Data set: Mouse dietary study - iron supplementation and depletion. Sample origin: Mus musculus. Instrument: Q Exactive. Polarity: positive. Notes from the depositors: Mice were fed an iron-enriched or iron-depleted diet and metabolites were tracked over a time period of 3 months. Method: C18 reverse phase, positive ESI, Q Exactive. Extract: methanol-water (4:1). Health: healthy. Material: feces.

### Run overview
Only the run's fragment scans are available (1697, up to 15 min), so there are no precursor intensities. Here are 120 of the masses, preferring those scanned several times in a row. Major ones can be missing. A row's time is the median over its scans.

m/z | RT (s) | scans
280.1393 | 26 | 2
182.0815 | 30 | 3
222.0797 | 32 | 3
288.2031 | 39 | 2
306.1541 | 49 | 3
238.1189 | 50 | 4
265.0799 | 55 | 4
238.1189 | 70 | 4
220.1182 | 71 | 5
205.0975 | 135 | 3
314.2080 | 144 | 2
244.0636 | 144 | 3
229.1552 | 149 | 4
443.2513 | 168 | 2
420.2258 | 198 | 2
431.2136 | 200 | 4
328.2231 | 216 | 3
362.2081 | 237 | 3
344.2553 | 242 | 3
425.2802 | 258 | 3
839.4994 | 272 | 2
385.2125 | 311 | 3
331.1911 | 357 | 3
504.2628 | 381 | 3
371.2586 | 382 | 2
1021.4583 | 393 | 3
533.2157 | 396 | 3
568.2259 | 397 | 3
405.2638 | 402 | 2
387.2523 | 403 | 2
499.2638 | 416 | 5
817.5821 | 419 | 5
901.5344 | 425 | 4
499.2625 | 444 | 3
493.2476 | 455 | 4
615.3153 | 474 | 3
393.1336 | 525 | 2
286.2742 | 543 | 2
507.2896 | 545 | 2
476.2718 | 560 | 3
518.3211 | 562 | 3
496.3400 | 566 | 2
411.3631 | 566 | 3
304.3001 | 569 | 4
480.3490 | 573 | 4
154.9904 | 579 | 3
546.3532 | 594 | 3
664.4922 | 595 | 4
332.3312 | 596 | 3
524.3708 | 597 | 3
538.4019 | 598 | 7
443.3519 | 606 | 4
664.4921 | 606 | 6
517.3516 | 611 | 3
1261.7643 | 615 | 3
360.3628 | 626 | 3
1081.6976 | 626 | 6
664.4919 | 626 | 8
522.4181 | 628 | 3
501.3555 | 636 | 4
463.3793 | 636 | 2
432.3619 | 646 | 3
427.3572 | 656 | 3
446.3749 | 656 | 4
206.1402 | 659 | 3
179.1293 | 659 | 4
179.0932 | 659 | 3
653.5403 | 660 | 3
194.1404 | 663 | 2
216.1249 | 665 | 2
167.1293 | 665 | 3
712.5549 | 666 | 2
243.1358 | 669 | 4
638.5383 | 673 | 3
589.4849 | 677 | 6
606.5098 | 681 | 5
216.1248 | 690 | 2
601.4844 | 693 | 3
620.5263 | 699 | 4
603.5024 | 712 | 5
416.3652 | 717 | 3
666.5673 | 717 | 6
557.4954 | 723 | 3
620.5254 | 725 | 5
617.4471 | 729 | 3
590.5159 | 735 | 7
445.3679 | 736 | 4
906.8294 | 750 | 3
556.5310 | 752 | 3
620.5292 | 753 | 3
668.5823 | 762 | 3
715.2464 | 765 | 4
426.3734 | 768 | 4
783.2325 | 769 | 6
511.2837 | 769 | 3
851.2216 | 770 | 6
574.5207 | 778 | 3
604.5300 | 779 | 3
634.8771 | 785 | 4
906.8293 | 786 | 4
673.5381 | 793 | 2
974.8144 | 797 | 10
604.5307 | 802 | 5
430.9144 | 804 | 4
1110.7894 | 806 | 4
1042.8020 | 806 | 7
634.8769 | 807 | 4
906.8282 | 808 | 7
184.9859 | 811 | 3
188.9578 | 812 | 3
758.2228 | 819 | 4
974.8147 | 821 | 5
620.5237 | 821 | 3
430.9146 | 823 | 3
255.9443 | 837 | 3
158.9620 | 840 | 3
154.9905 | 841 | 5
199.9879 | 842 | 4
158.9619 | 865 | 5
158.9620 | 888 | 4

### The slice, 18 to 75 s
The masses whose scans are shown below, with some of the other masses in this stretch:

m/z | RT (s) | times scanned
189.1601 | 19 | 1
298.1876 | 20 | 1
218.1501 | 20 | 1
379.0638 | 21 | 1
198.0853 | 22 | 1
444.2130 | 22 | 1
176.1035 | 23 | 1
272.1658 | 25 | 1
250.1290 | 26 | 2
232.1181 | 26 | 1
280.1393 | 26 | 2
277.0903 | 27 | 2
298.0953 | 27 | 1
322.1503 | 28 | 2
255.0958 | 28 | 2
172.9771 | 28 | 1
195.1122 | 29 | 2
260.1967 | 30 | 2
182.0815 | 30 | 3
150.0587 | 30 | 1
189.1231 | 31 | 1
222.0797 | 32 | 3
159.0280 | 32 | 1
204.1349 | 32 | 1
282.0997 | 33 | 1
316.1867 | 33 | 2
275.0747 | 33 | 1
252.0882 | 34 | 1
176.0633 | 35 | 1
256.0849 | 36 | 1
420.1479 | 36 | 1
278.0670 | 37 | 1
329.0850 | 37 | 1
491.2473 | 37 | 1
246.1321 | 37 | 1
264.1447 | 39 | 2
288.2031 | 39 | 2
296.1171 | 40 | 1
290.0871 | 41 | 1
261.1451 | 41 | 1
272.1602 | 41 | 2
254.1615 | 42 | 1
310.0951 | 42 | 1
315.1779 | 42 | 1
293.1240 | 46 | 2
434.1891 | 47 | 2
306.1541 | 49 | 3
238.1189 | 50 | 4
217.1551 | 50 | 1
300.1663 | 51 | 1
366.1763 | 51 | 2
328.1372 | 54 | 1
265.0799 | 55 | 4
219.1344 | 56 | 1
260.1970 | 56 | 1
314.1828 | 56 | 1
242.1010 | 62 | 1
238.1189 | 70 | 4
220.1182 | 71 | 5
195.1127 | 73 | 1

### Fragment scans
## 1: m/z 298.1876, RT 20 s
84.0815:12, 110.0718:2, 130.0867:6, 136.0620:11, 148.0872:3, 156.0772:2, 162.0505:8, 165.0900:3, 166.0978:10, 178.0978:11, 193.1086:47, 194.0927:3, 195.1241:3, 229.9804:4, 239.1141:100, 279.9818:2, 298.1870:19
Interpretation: Best ion formula, uncertain: C13H24N5O3+. Estimated probability 0.76.
Peak formulas, by exact mass:
- 84.0815: C5H10N+
- 130.0867: C6H12NO2+ (loss of C7H12N4O)
- 136.0620: C5H6N5+ (loss of C8H18O3)
- 166.0978: C8H12N3O+ (loss of C5H12N2O2)
- 178.0978: C9H12N3O+ (loss of C4H12N2O2)
- 193.1086: C9H13N4O+ (loss of C4H11NO2)
- 239.1141: C10H15N4O3+ (loss of C3H9N)
- 298.1870: C13H24N5O3+ (precursor)
Ranked candidates for C13H24N5O3 [M]+:
- Diphthamide, C[N+](C)(C)C(CCc1nc(CC(N)C(=O)O)c[nH]1)C(N)=O (26%)
- none of these (74%)

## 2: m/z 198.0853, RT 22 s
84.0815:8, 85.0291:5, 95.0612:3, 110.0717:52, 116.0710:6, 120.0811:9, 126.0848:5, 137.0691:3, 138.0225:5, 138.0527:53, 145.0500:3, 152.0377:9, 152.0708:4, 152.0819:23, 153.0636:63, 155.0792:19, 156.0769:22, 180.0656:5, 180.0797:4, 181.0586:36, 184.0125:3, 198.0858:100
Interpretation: Likely Citrulline, NC(=O)NCCCC(N)C(=O)O (C6H13N3O3, [M+Na]+). Estimated probability 0.84. Class: Carboxylic acids and derivatives.
Peak formulas, by exact mass:
- 84.0815: C5H10N+ (loss of CH3N2NaO3)
- 85.0291: C4H5O2+ (loss of C2H8N3NaO)
- 95.0612: C5H7N2+
- 110.0717: C5H8N3+
- 116.0710: C5H10NO2+ (loss of CH3N2NaO)
- 137.0691: C5H10N2NaO+ (loss of CH3NO2)
- 138.0527: C5H9NNaO2+ (loss of CH4N2O)
- 153.0636: C5H10N2NaO2+ (loss of CH3NO)
- 155.0792: C5H12N2NaO2+ (loss of HNCO)
- 156.0769: C6H10N3O2+
- 181.0586: C6H10N2NaO3+ (loss of NH3)
- 198.0858: C6H13N3NaO3+ (precursor)
Ranked candidates for C6H13N3O3 [M+Na]+:
- Citrulline, NC(=O)NCCCC(N)C(=O)O (84%)
- none of these (16%)

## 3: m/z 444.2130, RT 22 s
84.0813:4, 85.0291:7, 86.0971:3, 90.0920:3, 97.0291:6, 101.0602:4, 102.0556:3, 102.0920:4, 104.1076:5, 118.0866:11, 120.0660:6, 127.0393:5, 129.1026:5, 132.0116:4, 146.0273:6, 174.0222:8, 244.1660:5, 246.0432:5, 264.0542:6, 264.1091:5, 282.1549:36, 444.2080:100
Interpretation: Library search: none. Formula: undetermined. Fragments with one fitting formula: 129.1026 C6H13N2O+, 127.0393 C6H7O3+, 120.0660 C4H10NO3+, 118.0866 C5H12NO2+, 104.1076 C5H14NO+, 102.0920 C5H12NO+, 102.0556 C4H8NO2+, 101.0602 C5H9O2+, 97.0291 C5H5O2+, 90.0920 C4H12NO+, 86.0971 C5H12N+, 85.0291 C4H5O2+, 84.0813 C5H10N+.

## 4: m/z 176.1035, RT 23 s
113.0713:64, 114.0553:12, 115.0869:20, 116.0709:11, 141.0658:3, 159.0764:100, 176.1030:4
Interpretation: Appears at about the same time as scan 2, and together they fit one molecule, C6H13N3O3, as [M+Na]+ there and [M+H]+ here. Citrulline, C6H13N3O3, [M+H]+, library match (level 2). SMILES N=C(O)NCCCC(N)C(=O)O.
Peak formulas, by exact mass:
- 113.0713: C5H9N2O+ (loss of CH5NO2)
- 114.0553: C5H8NO2+ (loss of CH6N2O)
- 115.0869: C5H11N2O+ (loss of CH3NO2)
- 116.0709: C5H10NO2+ (loss of CH4N2O)
- 141.0658: C6H9N2O2+ (loss of H2O + NH3)
- 159.0764: C6H11N2O3+ (loss of NH3)
- 176.1030: C6H14N3O3+ (precursor)

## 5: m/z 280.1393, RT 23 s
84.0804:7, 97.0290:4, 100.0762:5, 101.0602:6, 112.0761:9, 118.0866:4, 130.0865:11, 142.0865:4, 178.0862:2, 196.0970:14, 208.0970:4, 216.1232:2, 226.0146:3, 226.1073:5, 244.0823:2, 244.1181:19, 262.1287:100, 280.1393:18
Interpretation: Level 3: related to the [M+H]+ ion of a known compound, CC(CO)NC(C=O)C(O)C(O)C(O)CO, with +C2H2O (+42.0106 Da). 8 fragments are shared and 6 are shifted. That gives C11H21NO7 ([M+H]+). Treat the relationship as a lead only.
Peak formulas, by exact mass:
- 84.0804: C5H10N+ (loss of C6H12O7)
- 97.0290: C5H5O2+
- 100.0762: C5H10NO+ (loss of C6H12O6)
- 112.0761: C6H10NO+ (loss of C5H12O6)
- 118.0866: C5H12NO2+ (loss of C6H10O5)
- 130.0865: C6H12NO2+ (loss of C5H10O5)
- 142.0865: C7H12NO2+ (loss of C4H10O5)
- 196.0970: C10H14NO3+
- 208.0970: C11H14NO3+
- 216.1232: C10H18NO4+ (loss of CH2O2 + H2O)
- 226.1073: C11H16NO4+ (loss of 3 H2O)
- 244.1181: C11H18NO5+ (loss of 2 H2O)
- 262.1287: C11H20NO6+ (loss of H2O)
- 280.1393: C11H22NO7+ (precursor)

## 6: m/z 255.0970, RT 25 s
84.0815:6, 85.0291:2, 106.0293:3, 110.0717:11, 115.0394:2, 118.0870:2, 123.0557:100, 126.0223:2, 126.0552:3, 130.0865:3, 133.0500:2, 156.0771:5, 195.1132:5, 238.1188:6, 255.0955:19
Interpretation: Likely Nicotinamide riboside, NC(=O)c1ccc[n+](C2OC(CO)C(O)C2O)c1 (C11H15N2O5, [M]+). Estimated probability 0.85.
Peak formulas, by exact mass:
- 84.0815: C5H10N+ (loss of C6H5NO5)
- 123.0557: C6H7N2O+ (loss of C5H8O4)
- 255.0955: C11H15N2O5+ (precursor)
Ranked candidates for C11H15N2O5 [M]+:
- Nicotinamide riboside, NC(=O)c1ccc[n+](C2OC(CO)C(O)C2O)c1 (85%)
- NC(=O)c1ccc[n+](C2(CO)OCC(O)C2O)c1 (5%)
- none of these (10%)

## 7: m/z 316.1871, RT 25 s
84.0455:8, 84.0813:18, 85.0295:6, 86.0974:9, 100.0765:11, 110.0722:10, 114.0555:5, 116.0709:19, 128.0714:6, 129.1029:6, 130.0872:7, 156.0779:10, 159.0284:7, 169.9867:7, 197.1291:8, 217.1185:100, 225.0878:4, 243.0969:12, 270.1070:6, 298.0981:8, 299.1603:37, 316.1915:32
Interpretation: Ion C14H26N3O5+; neutral C14H25N3O5, RDBE 4; structure open.
Peak formulas, by exact mass:
- 84.0455: C4H6NO+
- 84.0813: C5H10N+
- 85.0295: C4H5O2+
- 86.0974: C5H12N+
- 100.0765: C5H10NO+
- 110.0722: C5H8N3+
- 114.0555: C5H8NO2+
- 116.0709: C5H10NO2+
- 128.0714: C6H10NO2+ (loss of C8H16N2O3)
- 129.1029: C6H13N2O+ (loss of C8H13NO4)
- 130.0872: C6H12NO2+ (loss of C8H14N2O3)
- 156.0779: C6H10N3O2+ (loss of C8H16O3)
- 159.0284: C6H7O5+ (loss of C8H19N3)
- 197.1291: C10H17N2O2+ (loss of C4H9NO3)
- 217.1185: C9H17N2O4+ (loss of C5H9NO)
- 299.1603: C14H23N2O5+ (loss of NH3)

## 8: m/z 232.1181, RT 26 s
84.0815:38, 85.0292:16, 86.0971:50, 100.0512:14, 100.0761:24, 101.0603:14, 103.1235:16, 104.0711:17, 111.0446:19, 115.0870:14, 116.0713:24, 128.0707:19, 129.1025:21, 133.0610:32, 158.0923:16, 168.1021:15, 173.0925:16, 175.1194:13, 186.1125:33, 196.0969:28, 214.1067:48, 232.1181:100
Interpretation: Composition C10H18NO5+; not identified further. Estimated probability 0.93.
Peak formulas, by exact mass:
- 84.0815: C5H10N+ (loss of C5H8O5)
- 85.0292: C4H5O2+ (loss of C6H13NO3)
- 86.0971: C5H12N+ (loss of C5H6O5)
- 100.0761: C5H10NO+ (loss of C5H8O4)
- 101.0603: C5H9O2+ (loss of C5H9NO3)
- 104.0711: C4H10NO2+ (loss of C6H8O3)
- 111.0446: C6H7O2+ (loss of C4H11NO3)
- 116.0713: C5H10NO2+ (loss of C5H8O3)
- 128.0707: C6H10NO2+ (loss of C4H8O3)
- 168.1021: C9H14NO2+ (loss of CH2O2 + H2O)
- 186.1125: C9H16NO3+ (loss of CH2O2)
- 196.0969: C10H14NO3+ (loss of 2 H2O)
- 232.1181: C10H18NO5+ (precursor)

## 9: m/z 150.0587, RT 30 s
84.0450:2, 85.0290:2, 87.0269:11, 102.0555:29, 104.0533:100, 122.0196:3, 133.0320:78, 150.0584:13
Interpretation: Composition C5H12NO2S+; not identified further. Estimated probability 1.00.
Peak formulas, by exact mass:
- 87.0269: C4H7S+ (loss of CH5NO2)
- 102.0555: C4H8NO2+ (loss of CH4S)
- 104.0533: C4H10NS+ (loss of CH2O2)
- 133.0320: C5H9O2S+ (loss of NH3)
- 150.0584: C5H12NO2S+ (precursor)

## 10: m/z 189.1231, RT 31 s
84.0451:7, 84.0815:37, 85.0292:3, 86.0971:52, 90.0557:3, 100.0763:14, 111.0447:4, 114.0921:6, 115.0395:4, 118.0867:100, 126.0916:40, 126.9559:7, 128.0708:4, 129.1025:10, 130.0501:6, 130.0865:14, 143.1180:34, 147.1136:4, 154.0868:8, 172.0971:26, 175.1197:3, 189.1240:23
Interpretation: Ion C8H17N2O3+, likely [M+H]+ of C8H16N2O3; structure open. Estimated probability 0.91.
Peak formulas, by exact mass:
- 84.0451: C4H6NO+ (loss of C4H11NO2)
- 84.0815: C5H10N+ (loss of C3H7NO3)
- 86.0971: C5H12N+ (loss of C3H5NO3)
- 100.0763: C5H10NO+ (loss of C3H7NO2)
- 111.0447: C6H7O2+
- 114.0921: C6H12NO+ (loss of C2H5NO2)
- 118.0867: C5H12NO2+ (loss of C3H5NO)
- 126.0916: C7H12NO+ (loss of CH5NO2)
- 129.1025: C6H13N2O+ (loss of C2H4O2)
- 130.0501: C5H8NO3+ (loss of C3H9N)
- 130.0865: C6H12NO2+ (loss of C2H5NO)
- 143.1180: C7H15N2O+ (loss of CH2O2)
- 154.0868: C8H12NO2+ (loss of H2O + NH3)
- 172.0971: C8H14NO3+ (loss of NH3)
- 189.1240: C8H17N2O3+ (precursor)

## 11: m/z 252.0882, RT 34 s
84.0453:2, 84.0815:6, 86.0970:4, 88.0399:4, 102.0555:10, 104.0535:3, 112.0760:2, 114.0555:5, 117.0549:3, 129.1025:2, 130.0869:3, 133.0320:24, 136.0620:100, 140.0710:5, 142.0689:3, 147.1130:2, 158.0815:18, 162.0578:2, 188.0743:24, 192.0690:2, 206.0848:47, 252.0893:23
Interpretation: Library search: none. Formula: undetermined. Fragments with one fitting formula: 158.0815 C7H12NO3+, 140.0710 C7H10NO2+, 102.0555 C4H8NO2+, 84.0815 C5H10N+.

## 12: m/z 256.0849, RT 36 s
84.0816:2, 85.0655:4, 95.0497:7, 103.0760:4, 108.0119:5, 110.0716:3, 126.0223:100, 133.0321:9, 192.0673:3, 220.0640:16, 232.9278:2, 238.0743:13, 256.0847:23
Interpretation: Likely CC(C)(CO)C(O)C(=O)NCCS(=O)(=O)O (C8H17NO6S, [M+H]+). Estimated probability 0.73. Class: Fatty Acyls.
Peak formulas, by exact mass:
- 95.0497: C6H7O+
- 108.0119: C2H6NO2S+ (loss of C6H12O4)
- 126.0223: C2H8NO3S+ (loss of C6H10O3)
- 133.0321: C5H9O2S+ (loss of C3H9NO4)
- 220.0640: C8H14NO4S+ (loss of 2 H2O)
- 238.0743: C8H16NO5S+ (loss of H2O)
- 256.0847: C8H18NO6S+ (precursor)
Ranked candidates for C8H17NO6S [M+H]+:
- CC(C)(CO)C(O)C(=O)NCCS(=O)(=O)O (73%)
- none of these (27%)

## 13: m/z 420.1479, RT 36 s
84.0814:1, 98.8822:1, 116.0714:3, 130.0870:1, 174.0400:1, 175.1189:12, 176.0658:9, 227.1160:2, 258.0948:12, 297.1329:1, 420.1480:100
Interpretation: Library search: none. Formula: undetermined. Mass differences fit C6H10O5 to 258.0948. Fragments with one fitting formula: 130.0870 C6H12NO2+, 116.0714 C5H10NO2+, 84.0814 C5H10N+.

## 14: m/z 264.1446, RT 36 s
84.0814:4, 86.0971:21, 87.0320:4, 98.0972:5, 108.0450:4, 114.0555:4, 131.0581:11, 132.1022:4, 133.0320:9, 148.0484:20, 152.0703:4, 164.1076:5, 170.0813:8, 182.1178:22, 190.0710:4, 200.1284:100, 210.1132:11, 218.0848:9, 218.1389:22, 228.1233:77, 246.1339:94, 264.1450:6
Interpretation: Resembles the [M+H]+ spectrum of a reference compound (CC(C)CC(NC(C=O)C(O)C(O)C(O)CO)C(=O)O, m/z 294.1547); the precursor differs by -CH2O. 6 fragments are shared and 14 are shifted. So [M+H]+ of C11H21NO6. The formula is firmer than the structure.
Peak formulas, by exact mass:
- 86.0971: C5H12N+ (loss of C6H10O6)
- 98.0972: C6H12N+ (loss of C5H10O6)
- 114.0555: C5H8NO2+ (loss of C6H14O4)
- 132.1022: C6H14NO2+ (loss of C5H8O4)
- 164.1076: C10H14NO+
- 182.1178: C10H16NO2+
- 190.0710: C7H12NO5+ (loss of C4H10O)
- 200.1284: C10H18NO3+ (loss of CH2O2 + H2O)
- 210.1132: C11H16NO3+ (loss of 3 H2O)
- 218.1389: C10H20NO4+ (loss of CH2O2)
- 228.1233: C11H18NO4+ (loss of 2 H2O)
- 246.1339: C11H20NO5+ (loss of H2O)
- 264.1450: C11H22NO6+ (precursor)

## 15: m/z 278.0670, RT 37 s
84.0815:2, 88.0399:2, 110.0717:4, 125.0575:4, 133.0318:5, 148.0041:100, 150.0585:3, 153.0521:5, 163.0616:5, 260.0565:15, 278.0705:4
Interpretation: Appears at about the same time as scan 12, and together they fit one molecule, C8H17NO6S, as [M+H]+ there and [M+Na]+ here. That would make the ion C8H17NNaO6S+.
Peak formulas, by exact mass:
- 125.0575: C5H10NaO2+ (loss of C3H7NO4S)
- 133.0318: C5H9O2S+ (loss of C3H8NNaO4)
- 153.0521: C6H10NaO3+ (loss of C2H7NO3S)
- 260.0565: C8H15NNaO5S+ (loss of H2O)
- 278.0705: C8H17NNaO6S+ (precursor)
Ranked candidates for C8H17NO6S [M+Na]+:
- CC(C)(CO)C(O)C(=O)NCCS(=O)(=O)O (31%)
- none of these (69%)

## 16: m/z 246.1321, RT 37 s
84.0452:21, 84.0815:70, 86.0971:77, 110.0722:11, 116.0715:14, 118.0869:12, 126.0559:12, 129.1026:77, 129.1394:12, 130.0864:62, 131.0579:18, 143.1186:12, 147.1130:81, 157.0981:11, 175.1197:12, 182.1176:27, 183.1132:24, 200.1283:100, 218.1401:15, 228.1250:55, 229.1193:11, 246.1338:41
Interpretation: Ion C11H20NO5+, likely [M+H]+ of C11H19NO5; structure open. Estimated probability 0.79. Class: Carboxylic acids and derivatives.
Peak formulas, by exact mass:
- 84.0452: C4H6NO+ (loss of C7H14O4)
- 84.0815: C5H10N+ (loss of C6H10O5)
- 86.0971: C5H12N+ (loss of C6H8O5)
- 116.0715: C5H10NO2+ (loss of C6H10O3)
- 118.0869: C5H12NO2+ (loss of C6H8O3)
- 126.0559: C6H8NO2+ (loss of C5H12O3)
- 130.0864: C6H12NO2+ (loss of C5H8O3)
- 182.1176: C10H16NO2+ (loss of CH2O2 + H2O)
- 200.1283: C10H18NO3+ (loss of CH2O2)
- 218.1401: C10H20NO4+ (loss of CO)
- 246.1338: C11H20NO5+ (precursor)

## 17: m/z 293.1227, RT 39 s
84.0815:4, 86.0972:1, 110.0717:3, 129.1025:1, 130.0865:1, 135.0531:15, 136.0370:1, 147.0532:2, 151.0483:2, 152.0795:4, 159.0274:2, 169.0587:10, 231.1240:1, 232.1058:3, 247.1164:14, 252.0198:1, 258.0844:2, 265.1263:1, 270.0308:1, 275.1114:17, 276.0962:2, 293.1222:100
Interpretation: Ion C11H18N4NaO4+, likely [M+Na]+ of C11H18N4O4; structure open. A better scan would help confirm this. Estimated probability 0.87.
Peak formulas, by exact mass:
- 84.0815: C5H10N+
- 86.0972: C5H12N+
- 110.0717: C5H8N3+ (loss of C6H10NNaO4)
- 129.1025: C6H13N2O+ (loss of C5H5N2NaO3)
- 130.0865: C6H12NO2+ (loss of C5H6N3NaO2)
- 135.0531: C5H8N2NaO+ (loss of C6H10N2O3)
- 136.0370: C5H7NNaO2+ (loss of C6H11N3O2)
- 147.0532: C6H8N2NaO+ (loss of C5H10N2O3)
- 151.0483: C5H8N2NaO2+ (loss of C6H10N2O2)
- 152.0795: C5H11N3NaO+ (loss of C6H7NO3)
- 159.0274: C5H4N4NaO+ (loss of C6H14O3)
- 169.0587: C5H10N2NaO3+ (loss of C6H8N2O)
- 232.1058: C10H15N3NaO2+ (loss of CH3NO2)
- 247.1164: C10H16N4NaO2+ (loss of CH2O2)
- 275.1114: C11H16N4NaO3+ (loss of H2O)
- 276.0962: C11H15N3NaO4+ (loss of NH3)
- 293.1222: C11H18N4NaO4+ (precursor)

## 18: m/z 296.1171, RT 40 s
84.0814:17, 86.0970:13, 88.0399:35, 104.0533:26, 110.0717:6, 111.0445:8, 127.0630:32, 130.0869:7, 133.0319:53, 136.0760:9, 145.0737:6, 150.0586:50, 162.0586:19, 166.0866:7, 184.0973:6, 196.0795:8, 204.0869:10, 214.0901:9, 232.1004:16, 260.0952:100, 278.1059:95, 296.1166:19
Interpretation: Ion C11H22NO6S+, likely [M+H]+ of C11H21NO6S; structure open. Estimated probability 0.95.
Peak formulas, by exact mass:
- 84.0814: C5H10N+
- 86.0970: C5H12N+
- 88.0399: C3H6NO2+
- 104.0533: C4H10NS+ (loss of C7H12O6)
- 111.0445: C6H7O2+
- 130.0869: C6H12NO2+ (loss of C5H10O4S)
- 133.0319: C5H9O2S+ (loss of C6H13NO4)
- 136.0760: C8H10NO+
- 150.0586: C5H12NO2S+ (loss of C6H10O4)
- 162.0586: C6H12NO2S+ (loss of C5H10O4)
- 166.0866: C9H12NO2+
- 184.0973: C9H14NO3+
- 196.0795: C10H14NOS+
- 204.0869: C8H14NO5+ (loss of C3H8OS)
- 214.0901: C10H16NO2S+
- 232.1004: C10H18NO3S+ (loss of CH2O2 + H2O)
- 260.0952: C11H18NO4S+ (loss of 2 H2O)
- 278.1059: C11H20NO5S+ (loss of H2O)
- 296.1166: C11H22NO6S+ (precursor)
Ranked candidates for C11H21NO6S [M+H]+:
- CSCCC(NCC1(O)OC(C)C(O)C1O)C(=O)O (in silico) (15%)
- CSCCC(NC1OC(C)C(O)C(O)C1O)C(=O)O (in silico) (4%)
- none of these (81%)

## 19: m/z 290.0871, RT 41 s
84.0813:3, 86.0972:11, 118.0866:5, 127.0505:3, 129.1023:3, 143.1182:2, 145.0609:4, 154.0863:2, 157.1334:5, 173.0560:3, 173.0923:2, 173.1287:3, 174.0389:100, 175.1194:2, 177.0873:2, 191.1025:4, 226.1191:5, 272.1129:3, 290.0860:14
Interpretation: Ion C10H13N5NaO4+, likely [M+Na]+ of C10H13N5O4; structure open. A better scan would help confirm this. Estimated probability 0.76.
Peak formulas, by exact mass:
- 174.0389: C5H5N5NaO+ (loss of C5H8O3)
- 290.0860: C10H13N5NaO4+ (precursor)
Ranked candidates for C10H13N5O4 [M+Na]+:
- 2'-Deoxyguanosine, N=c1nc(O)c2ncn(C3CC(O)C(CO)O3)c2[nH]1 (28%)
- Nc1nc(=O)c2ncn(C3OC(CO)CC3O)c2[nH]1 (3%)
- none of these (69%)

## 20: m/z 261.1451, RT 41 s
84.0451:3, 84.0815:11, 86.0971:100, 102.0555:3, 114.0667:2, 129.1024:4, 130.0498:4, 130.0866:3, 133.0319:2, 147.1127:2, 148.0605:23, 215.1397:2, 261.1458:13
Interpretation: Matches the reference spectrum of Leu-Glu. Formula C11H20N2O5, ion [M+H]+, structure CC(C)CC(N)C(=O)NC(CCC(=O)O)C(=O)O. Isomers are not excluded.
Peak formulas, by exact mass:
- 84.0451: C4H6NO+ (loss of C7H15NO4)
- 84.0815: C5H10N+ (loss of C6H11NO5)
- 86.0971: C5H12N+ (loss of C6H9NO5)
- 102.0555: C4H8NO2+ (loss of C7H13NO3)
- 129.1024: C6H13N2O+ (loss of C5H8O4)
- 130.0498: C5H8NO3+ (loss of C6H13NO2)
- 130.0866: C6H12NO2+ (loss of C5H9NO3)
- 147.1127: C6H15N2O2+ (loss of C5H6O3)
- 148.0605: C5H10NO4+ (loss of C6H11NO)
- 215.1397: C10H19N2O3+ (loss of CH2O2)
- 261.1458: C11H21N2O5+ (precursor)

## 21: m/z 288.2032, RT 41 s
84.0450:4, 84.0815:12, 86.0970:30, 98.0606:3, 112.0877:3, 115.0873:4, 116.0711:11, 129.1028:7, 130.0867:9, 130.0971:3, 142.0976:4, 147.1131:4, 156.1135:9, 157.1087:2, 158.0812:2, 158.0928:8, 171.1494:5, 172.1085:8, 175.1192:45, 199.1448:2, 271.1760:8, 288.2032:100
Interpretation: [M+H]+ of C12H25N5O3. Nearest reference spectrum isoleucylarginine, CCC(C)C(N)C(=O)NC(CCCN=C(N)N)C(=O)O; the fit is partial, so an isomer is as likely.
Peak formulas, by exact mass:
- 84.0450: C4H6NO+
- 84.0815: C5H10N+
- 86.0970: C5H12N+
- 98.0606: C5H8NO+ (loss of C7H18N4O2)
- 112.0877: C5H10N3+ (loss of C7H16N2O3)
- 115.0873: C5H11N2O+ (loss of C7H15N3O2)
- 116.0711: C5H10NO2+ (loss of C7H16N4O)
- 129.1028: C6H13N2O+ (loss of C6H13N3O2)
- 130.0867: C6H12NO2+ (loss of C6H14N4O)
- 130.0971: C5H12N3O+ (loss of C7H14N2O2)
- 147.1131: C6H15N2O2+ (loss of C6H11N3O)
- 156.1135: C7H14N3O+ (loss of C5H12N2O2)
- 157.1087: C6H13N4O+ (loss of C6H13NO2)
- 158.0928: C6H12N3O2+ (loss of C6H14N2O)
- 175.1192: C6H15N4O2+ (loss of C6H11NO)
- 271.1760: C12H23N4O3+ (loss of NH3)
- 288.2032: C12H26N5O3+ (precursor)

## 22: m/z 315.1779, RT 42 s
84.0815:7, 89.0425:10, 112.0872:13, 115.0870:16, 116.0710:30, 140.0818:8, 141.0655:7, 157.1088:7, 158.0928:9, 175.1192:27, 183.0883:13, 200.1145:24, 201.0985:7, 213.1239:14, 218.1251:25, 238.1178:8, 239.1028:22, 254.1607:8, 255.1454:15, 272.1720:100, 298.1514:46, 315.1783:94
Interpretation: Ion C12H23N6O4+, likely [M+H]+ of C12H22N6O4; structure open. Estimated probability 0.99. Class: Polypeptides.
Peak formulas, by exact mass:
- 84.0815: C5H10N+
- 112.0872: C5H10N3+
- 115.0870: C5H11N2O+
- 116.0710: C5H10NO2+ (loss of C7H13N5O2)
- 140.0818: C6H10N3O+ (loss of C6H13N3O3)
- 141.0655: C6H9N2O2+ (loss of C6H14N4O2)
- 157.1088: C6H13N4O+ (loss of C6H10N2O3)
- 158.0928: C6H12N3O2+ (loss of C6H11N3O2)
- 175.1192: C6H15N4O2+ (loss of C6H8N2O2)
- 183.0883: C7H11N4O2+ (loss of C5H12N2O2)
- 200.1145: C7H14N5O2+ (loss of C5H9NO2)
- 201.0985: C7H13N4O3+ (loss of C5H10N2O)
- 213.1239: C10H17N2O3+ (loss of C2H6N4O)
- 218.1251: C7H16N5O3+ (loss of C5H7NO)
- 254.1607: C11H20N5O2+ (loss of CH3NO2)
- 255.1454: C11H19N4O3+ (loss of CH4N2O)
- 272.1720: C11H22N5O3+ (loss of HNCO)
- 298.1514: C12H20N5O4+ (loss of NH3)
- 315.1783: C12H23N6O4+ (precursor)

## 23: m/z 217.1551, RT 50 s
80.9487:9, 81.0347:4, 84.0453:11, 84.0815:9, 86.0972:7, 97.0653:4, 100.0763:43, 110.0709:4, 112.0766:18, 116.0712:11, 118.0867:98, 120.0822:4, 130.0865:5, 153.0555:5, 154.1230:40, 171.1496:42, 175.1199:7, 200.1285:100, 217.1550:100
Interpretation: Ion C10H21N2O3+, likely [M+H]+ of C10H20N2O3; structure open. Estimated probability 0.93. Class: Carboxylic acids and derivatives.
Peak formulas, by exact mass:
- 84.0453: C4H6NO+ (loss of C6H15NO2)
- 84.0815: C5H10N+ (loss of C5H11NO3)
- 86.0972: C5H12N+ (loss of C5H9NO3)
- 100.0763: C5H10NO+ (loss of C5H11NO2)
- 112.0766: C6H10NO+ (loss of C4H11NO2)
- 116.0712: C5H10NO2+ (loss of C5H11NO)
- 118.0867: C5H12NO2+ (loss of C5H9NO)
- 130.0865: C6H12NO2+ (loss of C4H9NO)
- 154.1230: C9H16NO+ (loss of CH5NO2)
- 171.1496: C9H19N2O+ (loss of CH2O2)
- 200.1285: C10H18NO3+ (loss of NH3)
- 217.1550: C10H21N2O3+ (precursor)
Ranked candidates for C10H20N2O3 [M+H]+:
- 2-(5-aminopentanoylamino)-3-methylbutanoic acid, CC(C)C(NC(=O)CCCCN)C(=O)O (14%)
- none of these (86%)

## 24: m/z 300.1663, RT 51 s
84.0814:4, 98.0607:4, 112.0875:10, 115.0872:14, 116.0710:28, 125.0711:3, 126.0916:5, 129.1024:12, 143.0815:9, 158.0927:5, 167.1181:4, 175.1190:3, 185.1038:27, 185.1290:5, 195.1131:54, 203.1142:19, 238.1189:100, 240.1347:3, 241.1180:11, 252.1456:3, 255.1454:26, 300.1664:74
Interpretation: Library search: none. Ranked ion formulas (unconfirmed): C12H22N5O4+ 0.60. If right, neutral C12H21N5O4, [M+H]+. Under C12H22N5O4+: peaks explained: 255.1454 C11H19N4O3+, 241.1180 C11H17N2O4+, 238.1189 C11H16N3O3+, 203.1142 C7H15N4O3+, 195.1131 C10H15N2O2+, 185.1290 C9H17N2O2+, 185.1038 C7H13N4O2+, 158.0927 C6H12N3O2+, 143.0815 C6H11N2O2+, 129.1024 C6H13N2O+, 126.0916 C7H12NO+, 116.0710 C5H10NO2+, 115.0872 C5H11N2O+, 112.0875 C5H10N3+. Mass differences fit CH3NO to 255.1454.

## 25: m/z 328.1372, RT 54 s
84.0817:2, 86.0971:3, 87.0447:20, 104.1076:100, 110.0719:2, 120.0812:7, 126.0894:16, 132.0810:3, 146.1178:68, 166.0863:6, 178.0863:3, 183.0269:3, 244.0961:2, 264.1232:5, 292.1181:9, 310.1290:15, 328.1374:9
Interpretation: Best ion formula, uncertain: C13H23NNaO7+. This ion alone may not settle the call. Estimated probability 0.79.
Peak formulas, by exact mass:
- 87.0447: C4H7O2+
- 104.1076: C5H14NO+
- 120.0812: C8H10N+
- 126.0894: C5H13NNaO+
- 146.1178: C7H16NO2+ (loss of C6H7NaO5)
- 166.0863: C9H12NO2+
- 328.1374: C13H23NNaO7+ (precursor)

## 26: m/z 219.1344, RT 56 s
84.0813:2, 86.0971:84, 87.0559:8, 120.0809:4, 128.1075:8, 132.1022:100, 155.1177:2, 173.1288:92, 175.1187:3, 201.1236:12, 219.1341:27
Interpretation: Neutral formula C9H18N2O4 ([M+H]+); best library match Serylleucine, SMILES CC(C)CC(NC(=O)C(N)CO)C(=O)O. A positional isomer or stereoisomer could give the same spectrum.
Peak formulas, by exact mass:
- 86.0971: C5H12N+ (loss of C4H7NO4)
- 87.0559: C3H7N2O+ (loss of C6H12O3)
- 132.1022: C6H14NO2+ (loss of C3H5NO2)
- 155.1177: C8H15N2O+ (loss of CH2O2 + H2O)
- 173.1288: C8H17N2O2+ (loss of CH2O2)
- 201.1236: C9H17N2O3+ (loss of H2O)
- 219.1341: C9H19N2O4+ (precursor)

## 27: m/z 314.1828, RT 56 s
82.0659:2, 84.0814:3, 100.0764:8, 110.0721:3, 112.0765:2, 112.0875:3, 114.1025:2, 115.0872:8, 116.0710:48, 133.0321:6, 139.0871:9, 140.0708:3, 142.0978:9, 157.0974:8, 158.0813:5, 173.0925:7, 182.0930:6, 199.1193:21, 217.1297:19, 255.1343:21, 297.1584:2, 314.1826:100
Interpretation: Ion C13H24N5O4+, likely [M+H]+ of C13H23N5O4; structure open. Estimated probability 0.99.
Peak formulas, by exact mass:
- 82.0659: C5H8N+
- 84.0814: C5H10N+
- 100.0764: C5H10NO+
- 110.0721: C5H8N3+
- 112.0765: C6H10NO+
- 112.0875: C5H10N3+
- 114.1025: C5H12N3+
- 115.0872: C5H11N2O+ (loss of C8H13N3O3)
- 116.0710: C5H10NO2+ (loss of C8H14N4O2)
- 139.0871: C7H11N2O+ (loss of C6H13N3O3)
- 140.0708: C7H10NO2+ (loss of C6H14N4O2)
- 142.0978: C6H12N3O+ (loss of C7H12N2O3)
- 157.0974: C7H13N2O2+ (loss of C6H11N3O2)
- 158.0813: C7H12NO3+ (loss of C6H12N4O)
- 173.0925: C7H13N2O3+ (loss of C6H11N3O)
- 182.0930: C8H12N3O2+ (loss of C5H12N2O2)
- 199.1193: C8H15N4O2+ (loss of C5H9NO2)
- 217.1297: C8H17N4O3+ (loss of C5H7NO)
- 255.1343: C12H19N2O4+ (loss of CH5N3)
- 314.1826: C13H24N5O4+ (precursor)
Ranked candidates for C13H23N5O4 [M+H]+:
- NC(N)=NCCCCC(=O)NCC(=O)N1CCCC1C(=O)O (in silico) (20%)
- none of these (80%)

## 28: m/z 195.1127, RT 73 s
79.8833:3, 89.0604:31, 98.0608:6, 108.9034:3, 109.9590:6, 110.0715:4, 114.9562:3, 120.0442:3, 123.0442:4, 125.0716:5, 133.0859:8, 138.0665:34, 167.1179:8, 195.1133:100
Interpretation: Best ion formula, uncertain: C10H15N2O2+. Estimated probability 0.54.
Peak formulas, by exact mass:
- 98.0608: C5H8NO+ (loss of C5H7NO)
- 120.0442: C7H6NO+ (loss of C3H9NO)
- 123.0442: C7H7O2+ (loss of C3H8N2)
- 125.0716: C6H9N2O+ (loss of C4H6O)
- 167.1179: C9H15N2O+ (loss of CO)
- 195.1133: C10H15N2O2+ (precursor)

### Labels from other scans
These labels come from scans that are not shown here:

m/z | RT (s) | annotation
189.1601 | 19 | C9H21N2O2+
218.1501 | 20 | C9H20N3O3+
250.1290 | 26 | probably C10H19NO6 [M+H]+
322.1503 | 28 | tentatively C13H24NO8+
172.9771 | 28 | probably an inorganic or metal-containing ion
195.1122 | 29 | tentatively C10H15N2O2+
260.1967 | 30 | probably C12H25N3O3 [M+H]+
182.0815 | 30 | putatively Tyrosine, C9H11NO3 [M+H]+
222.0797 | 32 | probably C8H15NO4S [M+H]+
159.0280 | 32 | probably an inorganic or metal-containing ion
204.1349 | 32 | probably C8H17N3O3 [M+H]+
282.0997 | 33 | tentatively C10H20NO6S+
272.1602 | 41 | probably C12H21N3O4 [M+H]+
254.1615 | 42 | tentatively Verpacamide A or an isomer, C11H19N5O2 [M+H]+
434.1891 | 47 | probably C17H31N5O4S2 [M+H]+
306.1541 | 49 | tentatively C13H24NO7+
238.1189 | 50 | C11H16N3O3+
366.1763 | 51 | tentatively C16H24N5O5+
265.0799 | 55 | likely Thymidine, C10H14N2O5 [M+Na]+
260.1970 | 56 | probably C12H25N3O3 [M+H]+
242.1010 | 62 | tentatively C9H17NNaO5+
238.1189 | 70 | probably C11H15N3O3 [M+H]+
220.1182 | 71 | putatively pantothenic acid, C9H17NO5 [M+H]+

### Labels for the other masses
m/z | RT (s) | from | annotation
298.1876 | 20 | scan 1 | tentatively C13H24N5O3+
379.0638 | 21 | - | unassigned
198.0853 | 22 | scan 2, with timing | probably [M+Na]+ of the molecule that gives 176.1035 (putatively Citrulline)
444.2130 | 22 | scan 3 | unassigned
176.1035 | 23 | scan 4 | putatively Citrulline, C6H13N3O3 [M+H]+
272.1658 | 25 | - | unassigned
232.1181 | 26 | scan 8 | C10H18NO5+
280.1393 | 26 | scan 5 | probably C11H21NO7 [M+H]+
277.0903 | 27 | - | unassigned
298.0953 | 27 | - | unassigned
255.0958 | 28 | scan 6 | likely Nicotinamide riboside, C11H15N2O5 [M]+
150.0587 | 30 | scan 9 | C5H12NO2S+
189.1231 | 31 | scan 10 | probably C8H16N2O3 [M+H]+
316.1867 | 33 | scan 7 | C14H26N3O5+
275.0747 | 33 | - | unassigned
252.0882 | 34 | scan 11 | unassigned
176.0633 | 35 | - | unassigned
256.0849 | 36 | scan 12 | likely CC(C)(CO)C(O)C(=O)NCCS(=O)(=O)O, C8H17NO6S [M+H]+
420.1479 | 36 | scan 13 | unassigned
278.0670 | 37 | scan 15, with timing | probably [M+Na]+ of the molecule that gives 256.0849 (likely CC(C)(CO)C(O)C(=O)NCCS(=O)(=O)O)
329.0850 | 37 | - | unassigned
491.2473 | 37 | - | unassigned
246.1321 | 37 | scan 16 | probably C11H19NO5 [M+H]+
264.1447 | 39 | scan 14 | probably C11H21NO6 [M+H]+
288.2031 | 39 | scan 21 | tentatively isoleucylarginine or an isomer, C12H25N5O3 [M+H]+
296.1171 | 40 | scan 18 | probably C11H21NO6S [M+H]+
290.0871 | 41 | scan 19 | probably C10H13N5O4 [M+Na]+
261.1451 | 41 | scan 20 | putatively Leu-Glu or an isomer, C11H20N2O5 [M+H]+
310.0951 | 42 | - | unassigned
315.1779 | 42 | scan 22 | probably C12H22N6O4 [M+H]+
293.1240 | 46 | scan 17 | probably C11H18N4O4 [M+Na]+
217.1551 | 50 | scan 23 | probably C10H20N2O3 [M+H]+
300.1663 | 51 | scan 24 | unassigned
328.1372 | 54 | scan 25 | tentatively C13H23NNaO7+
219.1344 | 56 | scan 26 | putatively Serylleucine or an isomer, C9H18N2O4 [M+H]+
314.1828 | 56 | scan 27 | probably C13H23N5O4 [M+H]+
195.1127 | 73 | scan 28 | tentatively C10H15N2O2+

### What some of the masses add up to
- At 23 s, 2 masses probably come from one molecule, putatively Citrulline (C6H13N3O3): 176.1035 [M+H]+ and 198.0853 [M+Na]+.
- At 36 s, 2 masses probably come from one molecule, likely CC(C)(CO)C(O)C(=O)NCCS(=O)(=O)O (C8H17NO6S): 256.0849 [M+H]+ and 278.0670 [M+Na]+.